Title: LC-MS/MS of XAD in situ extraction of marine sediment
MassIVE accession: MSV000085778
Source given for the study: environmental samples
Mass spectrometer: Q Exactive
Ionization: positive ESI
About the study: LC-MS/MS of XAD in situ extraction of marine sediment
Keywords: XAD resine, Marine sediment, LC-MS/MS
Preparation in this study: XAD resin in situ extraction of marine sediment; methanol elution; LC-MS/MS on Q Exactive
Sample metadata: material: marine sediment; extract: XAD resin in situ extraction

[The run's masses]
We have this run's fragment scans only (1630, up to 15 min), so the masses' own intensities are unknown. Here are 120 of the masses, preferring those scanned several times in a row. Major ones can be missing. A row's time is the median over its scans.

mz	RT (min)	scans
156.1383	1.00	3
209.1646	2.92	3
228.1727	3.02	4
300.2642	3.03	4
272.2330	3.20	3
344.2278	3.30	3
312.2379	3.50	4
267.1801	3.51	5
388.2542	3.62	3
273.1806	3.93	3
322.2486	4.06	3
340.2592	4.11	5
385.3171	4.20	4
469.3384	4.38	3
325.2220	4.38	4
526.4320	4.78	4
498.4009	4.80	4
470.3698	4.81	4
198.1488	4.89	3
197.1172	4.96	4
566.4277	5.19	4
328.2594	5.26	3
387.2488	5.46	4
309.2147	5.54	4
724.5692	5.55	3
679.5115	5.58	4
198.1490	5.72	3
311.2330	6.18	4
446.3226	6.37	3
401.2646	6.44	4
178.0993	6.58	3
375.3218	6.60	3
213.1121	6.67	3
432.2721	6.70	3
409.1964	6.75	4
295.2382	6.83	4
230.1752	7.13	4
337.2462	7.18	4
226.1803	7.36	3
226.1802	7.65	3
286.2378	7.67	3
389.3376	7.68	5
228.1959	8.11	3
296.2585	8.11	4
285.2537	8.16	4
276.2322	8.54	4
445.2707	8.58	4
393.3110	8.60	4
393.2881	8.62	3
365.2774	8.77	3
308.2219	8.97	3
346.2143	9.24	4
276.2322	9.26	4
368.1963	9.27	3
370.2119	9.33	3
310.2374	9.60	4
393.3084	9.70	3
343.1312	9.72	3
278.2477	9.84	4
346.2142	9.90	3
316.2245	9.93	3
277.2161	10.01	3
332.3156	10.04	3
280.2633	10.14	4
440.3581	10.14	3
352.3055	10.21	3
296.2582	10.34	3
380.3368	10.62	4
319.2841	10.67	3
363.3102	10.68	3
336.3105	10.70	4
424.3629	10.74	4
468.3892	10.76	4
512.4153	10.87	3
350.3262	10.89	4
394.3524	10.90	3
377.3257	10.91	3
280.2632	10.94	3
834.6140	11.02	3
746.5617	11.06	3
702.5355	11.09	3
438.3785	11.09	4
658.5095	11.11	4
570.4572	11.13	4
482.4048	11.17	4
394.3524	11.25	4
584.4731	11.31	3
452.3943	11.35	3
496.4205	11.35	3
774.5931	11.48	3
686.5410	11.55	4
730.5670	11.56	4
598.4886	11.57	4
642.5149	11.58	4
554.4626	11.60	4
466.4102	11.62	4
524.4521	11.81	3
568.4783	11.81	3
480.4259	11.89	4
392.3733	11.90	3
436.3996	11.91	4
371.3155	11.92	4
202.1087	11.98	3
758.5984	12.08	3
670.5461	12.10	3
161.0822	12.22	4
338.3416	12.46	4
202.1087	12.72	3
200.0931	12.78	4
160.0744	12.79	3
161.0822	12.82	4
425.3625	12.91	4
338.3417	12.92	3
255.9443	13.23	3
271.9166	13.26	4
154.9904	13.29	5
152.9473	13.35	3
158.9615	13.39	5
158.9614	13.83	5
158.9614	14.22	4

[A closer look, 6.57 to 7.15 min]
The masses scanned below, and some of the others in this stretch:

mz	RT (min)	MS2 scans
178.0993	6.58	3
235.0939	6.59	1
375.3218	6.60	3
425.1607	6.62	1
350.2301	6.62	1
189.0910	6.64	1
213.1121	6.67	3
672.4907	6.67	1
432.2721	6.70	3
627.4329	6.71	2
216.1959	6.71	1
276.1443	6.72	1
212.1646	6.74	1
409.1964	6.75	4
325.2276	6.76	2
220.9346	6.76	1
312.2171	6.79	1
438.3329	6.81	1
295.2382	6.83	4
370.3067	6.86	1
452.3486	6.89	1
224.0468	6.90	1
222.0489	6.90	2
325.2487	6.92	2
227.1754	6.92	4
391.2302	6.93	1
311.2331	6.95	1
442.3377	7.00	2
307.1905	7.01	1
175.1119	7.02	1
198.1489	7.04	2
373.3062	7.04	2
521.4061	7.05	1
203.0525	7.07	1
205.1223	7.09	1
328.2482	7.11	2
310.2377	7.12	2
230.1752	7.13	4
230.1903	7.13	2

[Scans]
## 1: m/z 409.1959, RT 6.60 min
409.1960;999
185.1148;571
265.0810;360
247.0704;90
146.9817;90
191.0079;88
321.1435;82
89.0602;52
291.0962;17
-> [M+Na]+ of C16H35O8P; best candidate, uncertain: bis[2-(2-butoxyethoxy)ethyl] hydrogen phosphate, CCCCOCCOCCOP(=O)(O)OCCOCCOCCCC.
Structure candidates for C16H35O8P [M+Na]+, most likely first:
- bis[2-(2-butoxyethoxy)ethyl] hydrogen phosphate, CCCCOCCOCCOP(=O)(O)OCCOCCOCCCC, p=0.69
- none of these, p=0.31
Peaks:
- 89.0602 C4H9O2+
- 146.9817 C2H5NaO4P+
- 185.1148 C8H18NaO3+
- 191.0079 C4H9NaO5P+
- 247.0704 C8H17NaO5P+
- 265.0810 C8H19NaO6P+
- 321.1435 C12H27NaO6P+ (C4H8O2 lost)
- 409.1960 precursor

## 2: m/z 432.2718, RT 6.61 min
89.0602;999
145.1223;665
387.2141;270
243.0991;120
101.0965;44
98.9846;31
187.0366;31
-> Ion C18H43NO8P+, likely [M+NH4]+ of C18H39O8P; structure open. Likely class: Organic phosphoric acids and derivatives.
Peaks:
- 89.0602 C4H9O2+
- 101.0965 C6H13O+
- 145.1223 C8H17O2+
- 243.0991 C8H20O6P+
- 387.2141 C16H36O8P+ (C2H7N lost)

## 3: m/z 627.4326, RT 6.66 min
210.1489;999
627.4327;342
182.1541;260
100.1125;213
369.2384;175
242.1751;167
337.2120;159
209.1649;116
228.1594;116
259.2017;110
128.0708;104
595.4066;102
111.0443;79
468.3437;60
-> Ion C32H59N4O8+, likely [M+H]+ of C32H58N4O8; structure open. Likely class: Fatty Acyls.
Peaks:
- 100.1125 C6H14N+
- 111.0443 C6H7O2+
- 128.0708 C6H10NO2+
- 182.1541 C11H20NO+
- 209.1649 C12H21N2O+
- 210.1489 C12H20NO2+
- 228.1594 C12H22NO3+
- 242.1751 C13H24NO3+
- 259.2017 C13H27N2O3+
- 337.2120 C18H29N2O4+
- 369.2384 C19H33N2O5+
- 468.3437 C25H46N3O5+
- 595.4066 C31H55N4O7+ (CH4O lost)
- 627.4327 precursor

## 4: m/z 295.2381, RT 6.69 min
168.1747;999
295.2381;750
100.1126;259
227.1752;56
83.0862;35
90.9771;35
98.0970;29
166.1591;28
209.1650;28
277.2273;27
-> Composition C17H31N2O2+; not identified further.
Peaks:
- 100.1126 C6H14N+
- 168.1747 C11H22N+
- 227.1752 C12H23N2O2+ (C5H8 lost)
- 295.2381 precursor

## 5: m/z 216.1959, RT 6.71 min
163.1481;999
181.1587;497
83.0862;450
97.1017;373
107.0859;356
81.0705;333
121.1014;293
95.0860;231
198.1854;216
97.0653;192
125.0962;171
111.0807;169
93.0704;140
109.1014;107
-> Composition C12H26NO2+; not identified further.
Peaks:
- 81.0705 C6H9+
- 83.0862 C6H11+
- 93.0704 C7H9+
- 95.0860 C7H11+
- 97.0653 C6H9O+
- 97.1017 C7H13+
- 107.0859 C8H11+
- 109.1014 C8H13+
- 111.0807 C7H11O+
- 121.1014 C9H13+
- 163.1481 C12H19+ (2 H2O + NH3 lost)
- 181.1587 C12H21O+ (H2O + NH3 lost)
- 198.1854 C12H24NO+ (H2O lost)

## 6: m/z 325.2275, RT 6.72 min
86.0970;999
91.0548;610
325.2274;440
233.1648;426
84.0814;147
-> [M]+ of Denatonium (C21H29N2O); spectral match. CC[N+](CC)(CC(=O)Nc1c(C)cccc1C)Cc1ccccc1. (Carboxylic acids and derivatives).
Peaks:
- 84.0814 C5H10N+
- 86.0970 C5H12N+
- 91.0548 C7H7+ benzyl/tropylium
- 233.1648 C14H21N2O+ (C7H8 lost)
- 325.2274 precursor

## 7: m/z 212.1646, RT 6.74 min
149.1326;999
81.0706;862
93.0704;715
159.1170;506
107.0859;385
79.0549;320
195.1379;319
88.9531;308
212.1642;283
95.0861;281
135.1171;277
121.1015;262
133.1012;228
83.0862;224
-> Composition C12H22NO2+; not identified further.
Peaks:
- 79.0549 C6H7+
- 81.0706 C6H9+
- 83.0862 C6H11+
- 93.0704 C7H9+
- 95.0861 C7H11+
- 107.0859 C8H11+
- 121.1015 C9H13+ (C3H9NO2 lost)
- 133.1012 C10H13+
- 135.1171 C10H15+ (C2H7NO2 lost)
- 149.1326 C11H17+ (CH5NO2 lost)
- 159.1170 C12H15+ (2 H2O + NH3 lost)
- 195.1379 C12H19O2+ (NH3 lost)
- 212.1642 precursor

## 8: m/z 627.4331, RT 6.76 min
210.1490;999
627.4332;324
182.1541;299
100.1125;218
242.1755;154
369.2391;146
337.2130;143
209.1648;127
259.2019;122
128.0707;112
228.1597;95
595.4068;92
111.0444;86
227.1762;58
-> Ion C32H59N4O8+, likely [M+H]+ of C32H58N4O8; structure open.
Peaks:
- 100.1125 C6H14N+
- 111.0444 C6H7O2+
- 128.0707 C6H10NO2+
- 182.1541 C11H20NO+
- 209.1648 C12H21N2O+
- 210.1490 C12H20NO2+
- 227.1762 C12H23N2O2+
- 228.1597 C12H22NO3+
- 242.1755 C13H24NO3+
- 259.2019 C13H27N2O3+
- 337.2130 C18H29N2O4+
- 369.2391 C19H33N2O5+
- 595.4068 C31H55N4O7+ (CH4O lost)
- 627.4332 precursor

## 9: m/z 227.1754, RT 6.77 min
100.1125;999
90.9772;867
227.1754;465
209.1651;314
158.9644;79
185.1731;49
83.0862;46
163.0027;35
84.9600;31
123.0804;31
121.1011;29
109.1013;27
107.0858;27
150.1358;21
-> Best ion formula, uncertain: C12H23N2O2+. This spectrum alone may not be enough to confirm it.
Peaks:
- 83.0862 C6H11+
- 100.1125 C6H14N+
- 209.1651 C12H21N2O+ (H2O lost)
- 227.1754 precursor

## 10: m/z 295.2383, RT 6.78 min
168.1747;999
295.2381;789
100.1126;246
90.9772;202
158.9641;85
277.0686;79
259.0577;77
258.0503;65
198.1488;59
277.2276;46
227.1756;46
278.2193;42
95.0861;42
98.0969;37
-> Composition C17H31N2O2+; not identified further.
Peaks:
- 95.0861 C7H11+
- 100.1126 C6H14N+
- 168.1747 C11H22N+
- 198.1488 C11H20NO2+ (C6H11N lost)
- 227.1756 C12H23N2O2+ (C5H8 lost)
- 277.2276 C17H29N2O+ (H2O lost)
- 295.2381 precursor

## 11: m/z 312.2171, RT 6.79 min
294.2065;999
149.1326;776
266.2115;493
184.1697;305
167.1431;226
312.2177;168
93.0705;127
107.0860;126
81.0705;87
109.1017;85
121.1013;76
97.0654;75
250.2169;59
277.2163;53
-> Composition C17H30NO4+; not identified further.
Peaks:
- 81.0705 C6H9+
- 93.0705 C7H9+
- 97.0654 C6H9O+
- 107.0860 C8H11+
- 109.1017 C8H13+
- 121.1013 C9H13+
- 149.1326 C11H17+
- 167.1431 C11H19O+
- 184.1697 C11H22NO+
- 250.2169 C16H28NO+ (CH2O3 lost)
- 266.2115 C16H28NO2+ (CH2O2 lost)
- 294.2065 C17H28NO3+ (H2O lost)
- 312.2177 precursor

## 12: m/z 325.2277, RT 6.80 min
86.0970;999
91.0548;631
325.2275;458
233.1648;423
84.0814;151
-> Putatively Denatonium (C21H29N2O, [M]+): CC[N+](CC)(CC(=O)Nc1c(C)cccc1C)Cc1ccccc1 No standard was run, so an isomer is possible. Compound class: Organic acids and derivatives / Carboxylic acids and derivatives.
Peaks:
- 84.0814 C5H10N+
- 86.0970 C5H12N+
- 91.0548 C7H7+ benzyl/tropylium
- 233.1648 C14H21N2O+ (C7H8 lost)
- 325.2275 precursor

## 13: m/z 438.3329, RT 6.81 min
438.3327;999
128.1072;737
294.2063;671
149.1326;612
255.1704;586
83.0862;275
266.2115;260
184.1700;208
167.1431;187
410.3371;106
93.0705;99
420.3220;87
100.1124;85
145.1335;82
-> Composition C24H44N3O4+; not identified further.
Peaks:
- 83.0862 C6H11+
- 93.0705 C7H9+
- 100.1124 C6H14N+
- 128.1072 C7H14NO+
- 145.1335 C7H17N2O+
- 149.1326 C11H17+
- 167.1431 C11H19O+
- 184.1700 C11H22NO+
- 255.1704 C13H23N2O3+
- 266.2115 C16H28NO2+
- 294.2063 C17H28NO3+
- 420.3220 C24H42N3O3+ (H2O lost)
- 438.3327 precursor

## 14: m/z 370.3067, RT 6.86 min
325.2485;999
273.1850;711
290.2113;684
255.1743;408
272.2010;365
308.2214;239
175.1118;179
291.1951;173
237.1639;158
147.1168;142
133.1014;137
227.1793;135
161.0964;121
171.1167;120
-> Mass differences fit C2H7N to 325.2485. Small ions: 147.1168 C11H15+, 133.1014 C10H13+. No formula scored well. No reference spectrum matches.

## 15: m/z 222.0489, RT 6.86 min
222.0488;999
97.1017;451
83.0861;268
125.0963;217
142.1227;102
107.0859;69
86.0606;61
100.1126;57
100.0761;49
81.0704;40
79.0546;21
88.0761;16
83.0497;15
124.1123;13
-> [M+H]+ of C8H16BrNO; best candidate, uncertain: 8-bromooctanamide, NC(=O)CCCCCCCBr. Likely class: Fatty Acyls.
Structure candidates for C8H16BrNO [M+H]+, most likely first:
- 8-bromooctanamide, NC(=O)CCCCCCCBr, p=0.51
- none of these, p=0.49
Peaks:
- 79.0546 C6H7+
- 81.0704 C6H9+
- 83.0861 C6H11+
- 86.0606 C4H8NO+
- 97.1017 C7H13+
- 100.0761 C5H10NO+
- 100.1126 C6H14N+
- 107.0859 C8H11+
- 142.1227 C8H16NO+ (HBr lost)
- 222.0488 precursor

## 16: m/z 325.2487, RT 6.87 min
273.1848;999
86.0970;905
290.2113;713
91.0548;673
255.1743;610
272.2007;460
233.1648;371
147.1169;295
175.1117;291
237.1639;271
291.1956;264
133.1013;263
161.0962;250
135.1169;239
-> Mass differences fit H2O + NH3 to 290.2113. Ranked ion formulas (unconfirmed): C18H33N2O3+, score 0.83. The first would be C18H32N2O3 as [M+H]+. Under C18H33N2O3+: peaks explained: 290.2113 C18H28NO2+, 272.2007 C18H26NO+, 175.1117 C12H15O+, 161.0962 C11H13O+, 147.1169 C11H15+, 135.1169 C10H15+, 133.1013 C10H13+, 91.0548 C7H7+, 86.0970 C5H12N+. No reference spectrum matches.

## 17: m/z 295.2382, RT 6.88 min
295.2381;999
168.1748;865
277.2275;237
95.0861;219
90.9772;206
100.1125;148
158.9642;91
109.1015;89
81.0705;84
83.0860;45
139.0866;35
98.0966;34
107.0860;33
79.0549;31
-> Formula only (level 4): C17H30N2O2, [M+H]+.
Peaks:
- 81.0705 C6H9+
- 83.0860 C6H11+
- 95.0861 C7H11+
- 100.1125 C6H14N+
- 109.1015 C8H13+
- 139.0866 C7H11N2O+
- 168.1748 C11H22N+
- 277.2275 C17H29N2O+ (H2O lost)
- 295.2381 precursor

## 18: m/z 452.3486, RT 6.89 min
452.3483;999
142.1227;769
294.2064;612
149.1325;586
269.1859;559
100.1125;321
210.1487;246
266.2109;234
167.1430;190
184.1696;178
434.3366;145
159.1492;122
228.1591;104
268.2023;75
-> Best ion formula, uncertain: C25H46N3O4+.
Peaks:
- 100.1125 C6H14N+
- 142.1227 C8H16NO+
- 149.1325 C11H17+
- 159.1492 C8H19N2O+
- 167.1430 C11H19O+
- 184.1696 C11H22NO+
- 210.1487 C12H20NO2+
- 228.1591 C12H22NO3+
- 268.2023 C14H26N3O2+
- 269.1859 C14H25N2O3+
- 294.2064 C17H28NO3+
- 452.3483 precursor

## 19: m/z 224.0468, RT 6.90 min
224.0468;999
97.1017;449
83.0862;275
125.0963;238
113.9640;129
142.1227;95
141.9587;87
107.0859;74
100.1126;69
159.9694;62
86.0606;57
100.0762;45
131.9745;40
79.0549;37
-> Small ions: 107.0859 C8H11+, 86.0606 C4H8NO+, 79.0549 C6H7+. No formula scored well. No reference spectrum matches.

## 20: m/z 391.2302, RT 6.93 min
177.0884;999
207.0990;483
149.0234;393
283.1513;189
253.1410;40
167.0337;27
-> C15H30N6O6, seen as [M+H]+. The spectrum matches Hexa(methoxymethyl)melamine, COCN(COC)c1nc(N(COC)COC)nc(N(COC)COC)n1 (MSI level 2). Belongs to Organic nitrogen compounds / Organonitrogen compounds.
Peaks:
- 253.1410 C9H21N2O6+

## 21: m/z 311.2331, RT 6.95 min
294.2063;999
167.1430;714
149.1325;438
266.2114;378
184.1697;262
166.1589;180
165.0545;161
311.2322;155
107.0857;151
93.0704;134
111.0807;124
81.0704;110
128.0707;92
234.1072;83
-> Best ion formula, uncertain: C17H31N2O3+.
Peaks:
- 81.0704 C6H9+
- 93.0704 C7H9+
- 107.0857 C8H11+
- 111.0807 C7H11O+
- 128.0707 C6H10NO2+
- 149.1325 C11H17+
- 165.0545 C9H9O3+
- 166.1589 C11H20N+
- 167.1430 C11H19O+
- 184.1697 C11H22NO+
- 266.2114 C16H28NO2+ (CH3NO lost)
- 294.2063 C17H28NO3+ (NH3 lost)
- 311.2322 precursor

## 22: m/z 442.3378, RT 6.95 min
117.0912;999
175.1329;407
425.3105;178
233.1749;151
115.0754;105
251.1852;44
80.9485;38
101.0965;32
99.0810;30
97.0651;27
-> [M+NH4]+ of C21H44O8, probably PPG (7), CC(O)COC(C)COC(C)COC(C)COC(C)COC(C)COC(C)CO. Likely class: Organooxygen compounds.
Structure candidates for C21H44O8 [M+NH4]+, most likely first:
- PPG (7), CC(O)COC(C)COC(C)COC(C)COC(C)COC(C)COC(C)CO, p=0.76
- CC(O)COCC(C)OCC(C)OCC(C)OCC(C)OCC(C)OCC(C)O, p=0.04
- none of these, p=0.20
Peaks:
- 115.0754 C6H11O2+
- 117.0912 C6H13O2+
- 175.1329 C9H19O3+
- 233.1749 C12H25O4+
- 251.1852 C12H27O5+
- 425.3105 C21H45O8+ (NH3 lost)

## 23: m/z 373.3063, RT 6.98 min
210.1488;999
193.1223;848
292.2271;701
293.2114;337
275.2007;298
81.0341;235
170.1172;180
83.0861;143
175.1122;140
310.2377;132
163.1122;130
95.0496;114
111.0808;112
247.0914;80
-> Small ions: 163.1122 C11H15O+, 111.0808 C7H11O+, 95.0496 C6H7O+, 83.0861 C6H11+, 81.0341 C5H5O+. Ranked ion formulas (unconfirmed): C20H41N2O4+, score 0.30. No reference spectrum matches.

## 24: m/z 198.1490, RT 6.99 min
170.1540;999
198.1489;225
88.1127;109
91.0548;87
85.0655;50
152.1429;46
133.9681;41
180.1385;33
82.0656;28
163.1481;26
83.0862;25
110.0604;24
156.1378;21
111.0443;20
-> Composition C11H20NO2+; not identified further. May be an in-source fragment.
Peaks:
- 85.0655 C5H9O+
- 88.1127 C5H14N+
- 91.0548 C7H7+
- 152.1429 C10H18N+ (CH2O2 lost)
- 170.1540 C10H20NO+ (CO lost)
- 198.1489 precursor

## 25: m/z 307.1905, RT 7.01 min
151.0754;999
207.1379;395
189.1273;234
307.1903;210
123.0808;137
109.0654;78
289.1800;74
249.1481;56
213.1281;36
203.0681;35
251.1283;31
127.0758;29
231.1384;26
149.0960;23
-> Composition C18H27O4+; not identified further.
Peaks:
- 109.0654 C7H9O+
- 123.0808 C8H11O+
- 151.0754 C9H11O2+
- 189.1273 C13H17O+
- 207.1379 C13H19O2+
- 249.1481 C15H21O3+ (C3H6O lost)
- 289.1800 C18H25O3+ (H2O lost)
- 307.1903 precursor

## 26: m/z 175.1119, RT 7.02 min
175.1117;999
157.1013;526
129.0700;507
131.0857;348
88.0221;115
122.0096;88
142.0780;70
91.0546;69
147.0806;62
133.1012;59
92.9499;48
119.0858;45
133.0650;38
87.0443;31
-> Composition C12H15O+; not identified further.
Peaks:
- 91.0546 C7H7+ (C5H8O lost)
- 119.0858 C9H11+ (C3H4O lost)
- 129.0700 C10H9+ (C2H6O lost)
- 131.0857 C10H11+ (C2H4O lost)
- 133.0650 C9H9O+ (C3H6 lost)
- 133.1012 C10H13+ (C2H2O lost)
- 142.0780 C11H10+•
- 147.0806 C10H11O+ (C2H4 lost)
- 157.1013 C12H13+ (H2O lost)
- 175.1117 precursor

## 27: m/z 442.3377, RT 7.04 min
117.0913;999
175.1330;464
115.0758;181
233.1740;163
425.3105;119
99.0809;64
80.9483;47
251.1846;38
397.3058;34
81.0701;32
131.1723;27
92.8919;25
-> [M+NH4]+ of C21H44O8, probably PPG (7), CC(O)COC(C)COC(C)COC(C)COC(C)COC(C)COC(C)CO. Likely class: Organooxygen compounds.
Structure candidates for C21H44O8 [M+NH4]+, most likely first:
- PPG (7), CC(O)COC(C)COC(C)COC(C)COC(C)COC(C)COC(C)CO, p=0.76
- CC(O)COCC(C)OCC(C)OCC(C)OCC(C)OCC(C)OCC(C)O, p=0.04
- none of these, p=0.20
Peaks:
- 99.0809 C6H11O+
- 115.0758 C6H11O2+
- 117.0913 C6H13O2+
- 175.1330 C9H19O3+
- 425.3105 C21H45O8+ (NH3 lost)

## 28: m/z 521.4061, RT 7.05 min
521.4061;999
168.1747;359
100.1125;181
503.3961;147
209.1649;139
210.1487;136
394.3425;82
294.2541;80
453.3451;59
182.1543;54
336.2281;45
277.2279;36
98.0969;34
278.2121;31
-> Ion C29H53N4O4+, likely [M+H]+ of C29H52N4O4; structure open.
Peaks:
- 98.0969 C6H12N+
- 100.1125 C6H14N+
- 168.1747 C11H22N+
- 182.1543 C11H20NO+
- 209.1649 C12H21N2O+
- 210.1487 C12H20NO2+
- 277.2279 C17H29N2O+
- 278.2121 C17H28NO2+
- 294.2541 C17H32N3O+
- 336.2281 C18H30N3O3+
- 394.3425 C23H44N3O2+
- 453.3451 C24H45N4O4+ (C5H8 lost)
- 503.3961 C29H51N4O3+ (H2O lost)
- 521.4061 precursor

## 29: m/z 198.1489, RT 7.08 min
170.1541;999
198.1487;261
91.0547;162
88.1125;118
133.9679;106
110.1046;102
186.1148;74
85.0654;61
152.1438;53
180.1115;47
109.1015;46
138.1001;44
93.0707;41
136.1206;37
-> Composition C11H20NO2+; not identified further. May be an in-source fragment.
Peaks:
- 85.0654 C5H9O+
- 88.1125 C5H14N+
- 91.0547 C7H7+
- 93.0707 C7H9+
- 109.1015 C8H13+ (C3H7NO2 lost)
- 152.1438 C10H18N+ (CH2O2 lost)
- 170.1541 C10H20NO+ (CO lost)
- 198.1487 precursor

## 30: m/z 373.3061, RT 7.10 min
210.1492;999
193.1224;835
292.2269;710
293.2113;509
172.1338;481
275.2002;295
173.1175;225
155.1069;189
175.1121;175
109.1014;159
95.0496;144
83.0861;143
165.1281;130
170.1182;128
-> Small ions: 173.1175 C9H17O3+, 172.1338 C9H18NO2+, 170.1182 C9H16NO2+, 165.1281 C11H17O+, 155.1069 C9H15O2+, 109.1014 C8H13+, 95.0496 C6H7O+, 83.0861 C6H11+. Ranked ion formulas (unconfirmed): C20H41N2O4+, score 0.36. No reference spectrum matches.

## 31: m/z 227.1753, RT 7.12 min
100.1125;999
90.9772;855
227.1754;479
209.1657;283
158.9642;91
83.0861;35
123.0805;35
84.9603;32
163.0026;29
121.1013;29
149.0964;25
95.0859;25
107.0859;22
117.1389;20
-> Best ion formula, uncertain: C12H23N2O2+. This spectrum alone may not be enough to confirm it.
Peaks:
- 100.1125 C6H14N+
- 209.1657 C12H21N2O+ (H2O lost)
- 227.1754 precursor

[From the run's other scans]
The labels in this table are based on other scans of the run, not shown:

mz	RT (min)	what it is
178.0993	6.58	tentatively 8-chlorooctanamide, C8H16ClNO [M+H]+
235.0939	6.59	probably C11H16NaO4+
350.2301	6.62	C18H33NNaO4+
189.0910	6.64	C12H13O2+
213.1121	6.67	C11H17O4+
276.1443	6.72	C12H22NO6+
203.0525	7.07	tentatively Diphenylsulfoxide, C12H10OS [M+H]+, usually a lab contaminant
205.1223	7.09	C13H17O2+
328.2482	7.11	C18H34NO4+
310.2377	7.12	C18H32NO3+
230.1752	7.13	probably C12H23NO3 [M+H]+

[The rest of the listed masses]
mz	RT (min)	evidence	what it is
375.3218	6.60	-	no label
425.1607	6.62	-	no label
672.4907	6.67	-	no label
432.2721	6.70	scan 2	probably C18H39O8P [M+NH4]+
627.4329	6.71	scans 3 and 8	probably C32H58N4O8 [M+H]+
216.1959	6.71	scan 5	C12H26NO2+
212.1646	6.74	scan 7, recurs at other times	C12H22NO2+ (perhaps background, or a peak's tail)
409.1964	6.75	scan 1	tentatively bis[2-(2-butoxyethoxy)ethyl] hydrogen phosphate, C16H35O8P [M+Na]+, usually a lab contaminant
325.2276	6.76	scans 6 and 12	putatively Denatonium, C21H29N2O [M]+, usually a lab contaminant
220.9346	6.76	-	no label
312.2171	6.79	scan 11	C17H30NO4+
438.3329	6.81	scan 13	C24H44N3O4+
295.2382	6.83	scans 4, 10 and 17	probably C17H30N2O2 [M+H]+
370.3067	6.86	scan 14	no label
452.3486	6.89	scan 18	tentatively C25H46N3O4+
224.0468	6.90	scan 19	no label
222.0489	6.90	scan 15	tentatively 8-bromooctanamide, C8H16BrNO [M+H]+
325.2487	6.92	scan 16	no label
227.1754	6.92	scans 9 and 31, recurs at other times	tentatively C12H23N2O2+ (perhaps background, or a peak's tail)
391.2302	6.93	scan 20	putatively Hexa(methoxymethyl)melamine, C15H30N6O6 [M+H]+, usually a lab contaminant
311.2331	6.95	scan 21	tentatively C17H31N2O3+
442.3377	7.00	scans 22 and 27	likely PPG (7), C21H44O8 [M+NH4]+, usually a lab contaminant
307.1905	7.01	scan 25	C18H27O4+
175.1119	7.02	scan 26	C12H15O+
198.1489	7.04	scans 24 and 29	C11H20NO2+
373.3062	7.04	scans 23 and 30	no label
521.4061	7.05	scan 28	probably C29H52N4O4 [M+H]+
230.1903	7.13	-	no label